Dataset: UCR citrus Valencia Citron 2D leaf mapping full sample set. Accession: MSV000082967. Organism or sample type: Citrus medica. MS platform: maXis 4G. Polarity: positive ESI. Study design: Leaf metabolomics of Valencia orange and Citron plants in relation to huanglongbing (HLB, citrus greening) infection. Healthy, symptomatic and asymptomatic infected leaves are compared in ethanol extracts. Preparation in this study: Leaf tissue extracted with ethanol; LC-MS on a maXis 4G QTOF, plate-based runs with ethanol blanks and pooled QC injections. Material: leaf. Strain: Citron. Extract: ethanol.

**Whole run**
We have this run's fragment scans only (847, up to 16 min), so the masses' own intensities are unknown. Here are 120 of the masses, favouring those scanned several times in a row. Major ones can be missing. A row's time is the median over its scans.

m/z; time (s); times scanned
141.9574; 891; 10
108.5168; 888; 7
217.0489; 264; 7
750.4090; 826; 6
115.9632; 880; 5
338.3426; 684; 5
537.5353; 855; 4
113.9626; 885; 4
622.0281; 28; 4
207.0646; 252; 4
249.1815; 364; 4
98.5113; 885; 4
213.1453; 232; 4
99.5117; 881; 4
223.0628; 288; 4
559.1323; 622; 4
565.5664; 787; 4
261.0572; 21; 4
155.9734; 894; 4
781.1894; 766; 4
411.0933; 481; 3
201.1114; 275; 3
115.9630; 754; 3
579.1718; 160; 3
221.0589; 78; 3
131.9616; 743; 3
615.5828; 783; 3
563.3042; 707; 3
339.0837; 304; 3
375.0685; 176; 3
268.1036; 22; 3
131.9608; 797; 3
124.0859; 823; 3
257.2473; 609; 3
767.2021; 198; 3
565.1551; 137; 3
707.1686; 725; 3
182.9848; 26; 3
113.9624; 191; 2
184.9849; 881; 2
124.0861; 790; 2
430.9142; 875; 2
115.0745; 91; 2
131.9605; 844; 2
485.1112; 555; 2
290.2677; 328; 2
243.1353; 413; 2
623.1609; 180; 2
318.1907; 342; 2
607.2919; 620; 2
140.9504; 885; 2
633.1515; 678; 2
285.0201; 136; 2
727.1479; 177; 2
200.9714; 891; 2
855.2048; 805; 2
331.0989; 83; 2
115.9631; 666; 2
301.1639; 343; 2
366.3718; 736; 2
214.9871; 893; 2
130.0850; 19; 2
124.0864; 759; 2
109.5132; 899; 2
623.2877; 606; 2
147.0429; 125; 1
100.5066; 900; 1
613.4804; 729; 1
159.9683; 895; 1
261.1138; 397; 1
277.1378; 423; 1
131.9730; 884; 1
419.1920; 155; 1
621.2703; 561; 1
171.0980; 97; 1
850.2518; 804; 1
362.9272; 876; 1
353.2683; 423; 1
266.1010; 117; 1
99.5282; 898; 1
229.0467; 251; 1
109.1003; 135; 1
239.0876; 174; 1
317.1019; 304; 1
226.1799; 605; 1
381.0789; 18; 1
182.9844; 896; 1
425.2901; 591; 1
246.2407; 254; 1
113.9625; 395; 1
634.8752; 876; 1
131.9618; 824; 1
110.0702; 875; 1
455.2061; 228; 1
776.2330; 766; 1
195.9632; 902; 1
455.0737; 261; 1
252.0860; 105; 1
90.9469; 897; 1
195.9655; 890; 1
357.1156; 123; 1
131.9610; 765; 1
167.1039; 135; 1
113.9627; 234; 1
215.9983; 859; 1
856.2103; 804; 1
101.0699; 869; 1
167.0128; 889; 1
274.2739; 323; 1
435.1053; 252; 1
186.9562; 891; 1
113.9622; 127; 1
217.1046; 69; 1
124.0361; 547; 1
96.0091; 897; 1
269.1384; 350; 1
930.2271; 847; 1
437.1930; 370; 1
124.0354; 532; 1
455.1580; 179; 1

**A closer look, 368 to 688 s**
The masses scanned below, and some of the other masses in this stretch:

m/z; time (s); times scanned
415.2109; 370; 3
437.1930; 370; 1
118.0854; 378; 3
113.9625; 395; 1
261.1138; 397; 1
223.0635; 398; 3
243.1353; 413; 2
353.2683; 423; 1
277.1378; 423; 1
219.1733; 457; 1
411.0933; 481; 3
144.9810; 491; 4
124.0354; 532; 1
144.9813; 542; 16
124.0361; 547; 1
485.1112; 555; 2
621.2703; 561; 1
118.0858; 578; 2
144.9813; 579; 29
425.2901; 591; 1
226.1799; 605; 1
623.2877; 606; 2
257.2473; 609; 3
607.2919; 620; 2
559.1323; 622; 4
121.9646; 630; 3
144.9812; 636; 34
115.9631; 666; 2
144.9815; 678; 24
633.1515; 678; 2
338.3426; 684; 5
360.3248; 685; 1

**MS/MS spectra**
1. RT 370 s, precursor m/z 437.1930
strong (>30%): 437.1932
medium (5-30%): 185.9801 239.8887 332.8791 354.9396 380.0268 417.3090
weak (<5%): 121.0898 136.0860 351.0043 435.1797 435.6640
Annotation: Best ion formula, uncertain: C24H30NaO6+. Another ion of the same compound would help confirm this.

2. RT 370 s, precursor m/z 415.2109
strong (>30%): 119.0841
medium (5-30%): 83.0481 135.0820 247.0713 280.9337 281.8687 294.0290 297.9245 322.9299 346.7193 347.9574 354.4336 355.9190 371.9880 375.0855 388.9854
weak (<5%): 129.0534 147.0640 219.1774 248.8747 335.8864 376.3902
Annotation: Likely formula C24H30O6 ([M+H]+, ion C24H31O6+). Confidence 0.75.
Peak assignments:
  m/z 83.0481 C5H7O+
  m/z 119.0841 C9H11+
  m/z 129.0534 C6H9O3+
  m/z 147.0640 C6H11O4+

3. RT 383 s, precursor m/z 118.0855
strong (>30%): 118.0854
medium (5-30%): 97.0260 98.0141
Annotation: Best ion formula, uncertain: C5H12NO2+. This scan alone may not settle the call.

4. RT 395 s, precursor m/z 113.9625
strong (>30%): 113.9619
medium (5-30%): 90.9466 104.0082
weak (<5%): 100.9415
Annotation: Reads as inorganic or metal-containing ion. This scan alone may not settle the call. Confidence 0.65.

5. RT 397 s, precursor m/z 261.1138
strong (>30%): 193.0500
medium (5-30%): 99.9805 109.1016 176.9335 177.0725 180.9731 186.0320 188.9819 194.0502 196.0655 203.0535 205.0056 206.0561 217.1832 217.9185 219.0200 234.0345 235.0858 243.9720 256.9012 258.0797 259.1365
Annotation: Likely formula C15H16O4 ([M+H]+, ion C15H17O4+). This scan alone may not settle the call. Confidence 0.84.
Peak assignments:
  m/z 109.1016 C8H13+ (C7H4O4 lost)
  m/z 193.0500 C10H9O4+ (C5H8 lost)

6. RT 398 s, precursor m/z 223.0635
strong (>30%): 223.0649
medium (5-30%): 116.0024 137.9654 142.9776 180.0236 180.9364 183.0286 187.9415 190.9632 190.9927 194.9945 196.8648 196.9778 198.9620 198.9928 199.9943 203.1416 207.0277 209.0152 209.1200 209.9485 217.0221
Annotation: Reads as siloxane background ion. This scan alone may not settle the call. Confidence 0.93.

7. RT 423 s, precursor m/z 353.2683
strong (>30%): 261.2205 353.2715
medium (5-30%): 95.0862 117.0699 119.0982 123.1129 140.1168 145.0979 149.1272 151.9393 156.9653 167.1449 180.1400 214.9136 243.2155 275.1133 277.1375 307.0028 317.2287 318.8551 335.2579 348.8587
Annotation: Neutral losses: H2O to 335.2579. Ranked ion formulas (unconfirmed): C21H37O4+ 0.66. If right, neutral C21H36O4, [M+H]+. Under C21H37O4+: assigned product ions: 335.2579 C21H35O3+, 261.2205 C18H29O+, 117.0699 C9H9+, 95.0862 C7H11+.

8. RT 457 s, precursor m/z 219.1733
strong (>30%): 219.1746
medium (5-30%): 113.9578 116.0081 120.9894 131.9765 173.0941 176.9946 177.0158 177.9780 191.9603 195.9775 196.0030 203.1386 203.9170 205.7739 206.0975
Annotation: Best ion formula, uncertain: C15H23O+. This scan alone may not settle the call.

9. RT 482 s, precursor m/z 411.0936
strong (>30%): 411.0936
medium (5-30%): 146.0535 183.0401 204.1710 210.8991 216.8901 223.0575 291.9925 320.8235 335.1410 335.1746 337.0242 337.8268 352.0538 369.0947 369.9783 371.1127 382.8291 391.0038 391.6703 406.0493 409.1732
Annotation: Best ion formula, uncertain: C22H16N2NaO5+. This scan alone may not settle the call.

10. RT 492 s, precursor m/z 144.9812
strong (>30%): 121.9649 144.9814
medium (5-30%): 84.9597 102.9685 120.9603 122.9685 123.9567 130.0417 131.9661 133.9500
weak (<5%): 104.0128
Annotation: Reads as inorganic or metal-containing ion. Confidence 0.80.

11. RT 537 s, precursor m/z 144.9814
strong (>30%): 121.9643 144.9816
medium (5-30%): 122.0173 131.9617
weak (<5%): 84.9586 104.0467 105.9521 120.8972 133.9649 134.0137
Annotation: Reads as inorganic or metal-containing ion. Confidence 0.80.

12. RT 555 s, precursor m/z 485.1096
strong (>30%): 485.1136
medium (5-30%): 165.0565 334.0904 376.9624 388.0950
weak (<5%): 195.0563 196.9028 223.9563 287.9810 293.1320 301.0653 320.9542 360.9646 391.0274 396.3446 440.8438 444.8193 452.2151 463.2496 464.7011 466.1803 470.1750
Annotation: Best ion formula, uncertain: C23H21F3N2NaO3S+. Another ion of the same compound would help confirm this.

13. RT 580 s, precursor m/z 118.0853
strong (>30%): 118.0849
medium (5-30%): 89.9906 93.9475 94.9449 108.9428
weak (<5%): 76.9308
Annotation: Best ion formula, uncertain: C5H12NO2+. This scan alone may not settle the call.

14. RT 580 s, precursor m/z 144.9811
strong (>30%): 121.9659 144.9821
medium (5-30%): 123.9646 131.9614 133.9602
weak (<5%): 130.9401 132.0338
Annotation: Reads as inorganic or metal-containing ion. Confidence 0.80.

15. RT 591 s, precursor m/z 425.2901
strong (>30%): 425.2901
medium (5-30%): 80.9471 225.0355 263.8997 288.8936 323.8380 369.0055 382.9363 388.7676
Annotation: Best ion formula, uncertain: C22H42NaO6+. Another ion of the same compound would help confirm this.

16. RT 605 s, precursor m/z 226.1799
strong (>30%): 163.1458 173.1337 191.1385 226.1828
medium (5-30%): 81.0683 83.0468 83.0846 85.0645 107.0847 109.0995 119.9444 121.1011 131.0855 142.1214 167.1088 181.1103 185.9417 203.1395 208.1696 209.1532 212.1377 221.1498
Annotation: Neutral losses: NH3 to 209.1532, H2O to 208.1696.

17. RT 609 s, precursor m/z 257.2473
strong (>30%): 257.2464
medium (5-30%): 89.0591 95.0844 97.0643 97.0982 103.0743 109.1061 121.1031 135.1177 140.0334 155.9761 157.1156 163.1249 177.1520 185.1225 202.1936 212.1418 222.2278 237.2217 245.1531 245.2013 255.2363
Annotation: Best ion formula, uncertain: C16H33O2+.

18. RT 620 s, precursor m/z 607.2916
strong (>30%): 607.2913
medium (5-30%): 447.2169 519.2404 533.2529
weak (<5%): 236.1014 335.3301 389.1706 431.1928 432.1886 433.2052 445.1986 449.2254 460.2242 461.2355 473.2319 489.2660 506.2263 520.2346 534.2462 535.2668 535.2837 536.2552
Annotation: Best ion formula, uncertain: C36H39N4O5+. Confidence 0.55. Likely class: Tetrapyrroles and derivatives.
Peak assignments:
  m/z 236.1014 C11H14N3O3+
  m/z 389.1706 C25H25O4+
  m/z 431.1928 C26H27N2O4+ (C10H12N2O lost)
  m/z 432.1886 C25H26N3O4+ (C11H13NO lost)
  m/z 461.2355 C30H29N4O+ (C6H10O4 lost)
  m/z 519.2404 C32H31N4O3+ (C4H8O2 lost)
  m/z 533.2529 C33H33N4O3+ (C3H6O2 lost)
  m/z 535.2668 C33H35N4O3+ (C3H4O2 lost)
  m/z 536.2552 C33H34N3O4+ (C3H5NO lost)
  m/z 607.2913 C36H39N4O5+ (precursor)
Ranked candidates for C36H38N4O5 [M+H]+:
  19% C=Cc1c(C)c2cc3[nH]c(c(C)c3C=C)c(=O)c3nc(cc4[nH]c(cc1[nH]2)c(C)c4CCC(=O)OC)C(CCC(=O)OC)=C3C
  10% C=CC1=C(C)C2=NC1=CC1=NC(=CC3=NC(=Cc4[nH]c(c(=C(C)O)c4C)=C2)C(C)=C3CCC(=O)OC)C(CCC(=O)OC)=C1C
  8% C=Cc1c(C)c2cc3nc(cc4[nH]c(cc5nc(cc1[nH]2)C1(C)OC51C=C)c(C)c4CCC(=O)OC)C(CCC(=O)OC)=C3C
  7% C=CC1=C(C)C2=NC1=Cc1[nH]c(c(=C(C)O)c1C)=CC1=NC(=CC3=NC(=C2)C(C)=C3CCC(=O)OC)C(CCC(=O)OC)=C1C
  5% C=CC1=C(C)C2=NC1=CC1=C(O)C(C)(C=C)C(=CC3=NC(=CC4=NC(=C2)C(C)=C4CCC(=O)OC)C(CCC(=O)OC)=C3C)N1
  51% none of these

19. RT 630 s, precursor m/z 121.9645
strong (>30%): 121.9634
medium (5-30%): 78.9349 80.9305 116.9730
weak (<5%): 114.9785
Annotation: Reads as inorganic or metal-containing ion. Confidence 0.80.

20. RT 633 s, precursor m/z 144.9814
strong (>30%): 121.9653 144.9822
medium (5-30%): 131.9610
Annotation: Reads as inorganic or metal-containing ion. Confidence 0.80.

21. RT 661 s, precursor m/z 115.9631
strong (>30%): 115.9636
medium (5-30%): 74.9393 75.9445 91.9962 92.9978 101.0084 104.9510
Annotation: Reads as inorganic or metal-containing ion. This scan alone may not settle the call. Confidence 0.73.

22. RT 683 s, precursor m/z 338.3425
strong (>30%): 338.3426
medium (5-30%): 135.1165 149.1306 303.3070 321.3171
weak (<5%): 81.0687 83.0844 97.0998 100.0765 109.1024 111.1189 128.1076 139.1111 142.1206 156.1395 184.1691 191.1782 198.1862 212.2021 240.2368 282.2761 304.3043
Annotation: Ion formula C22H44NO+; adduct and structure open. This scan alone may not settle the call.

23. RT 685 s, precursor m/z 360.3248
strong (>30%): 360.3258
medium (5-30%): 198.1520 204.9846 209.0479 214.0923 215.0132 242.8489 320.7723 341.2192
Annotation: Ion formula C22H43NNaO+; adduct and structure open. Another ion of the same compound would help confirm this.

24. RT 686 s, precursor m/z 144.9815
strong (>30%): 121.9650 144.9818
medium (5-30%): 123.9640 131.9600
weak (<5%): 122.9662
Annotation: Reads as inorganic or metal-containing ion. Confidence 0.80.

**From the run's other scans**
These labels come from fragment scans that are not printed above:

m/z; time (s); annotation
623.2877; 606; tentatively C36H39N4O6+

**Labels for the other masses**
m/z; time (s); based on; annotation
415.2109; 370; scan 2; probably C24H30O6 [M+H]+
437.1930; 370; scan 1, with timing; probably [M+Na]+ of the molecule that gives 415.2109 (C24H30O6)
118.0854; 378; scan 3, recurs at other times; tentatively C5H12NO2+ (perhaps background, or a peak's tail)
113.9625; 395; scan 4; probably an inorganic or metal-containing ion
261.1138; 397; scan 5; probably C15H16O4 [M+H]+
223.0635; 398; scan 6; probably a siloxane background ion
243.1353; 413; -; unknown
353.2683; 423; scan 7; unknown
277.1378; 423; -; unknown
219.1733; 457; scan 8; tentatively C15H23O+
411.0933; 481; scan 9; tentatively C22H16N2NaO5+
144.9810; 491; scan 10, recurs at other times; probably an inorganic or metal-containing ion (perhaps background, or a peak's tail)
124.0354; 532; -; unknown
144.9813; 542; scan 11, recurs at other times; probably an inorganic or metal-containing ion (perhaps background, or a peak's tail)
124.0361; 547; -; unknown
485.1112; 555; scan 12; tentatively C23H21F3N2NaO3S+
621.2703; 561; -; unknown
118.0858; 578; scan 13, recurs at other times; tentatively C5H12NO2+ (perhaps background, or a peak's tail)
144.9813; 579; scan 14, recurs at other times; probably an inorganic or metal-containing ion (perhaps background, or a peak's tail)
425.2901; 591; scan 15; tentatively C22H42NaO6+
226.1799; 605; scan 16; unknown
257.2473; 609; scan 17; tentatively C16H33O2+
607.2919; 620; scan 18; tentatively C36H39N4O5+
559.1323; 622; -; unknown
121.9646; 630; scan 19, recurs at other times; probably an inorganic or metal-containing ion (perhaps background, or a peak's tail)
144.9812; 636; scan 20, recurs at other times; probably an inorganic or metal-containing ion (perhaps background, or a peak's tail)
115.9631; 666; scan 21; probably an inorganic or metal-containing ion
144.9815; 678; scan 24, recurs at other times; probably an inorganic or metal-containing ion (perhaps background, or a peak's tail)
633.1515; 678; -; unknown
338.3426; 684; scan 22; probably C22H44NO+
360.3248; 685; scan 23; probably C22H43NNaO+

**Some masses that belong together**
- At 370 s, 2 masses probably come from one molecule, C24H30O6: 415.2109 [M+H]+ and 437.1930 [M+Na]+.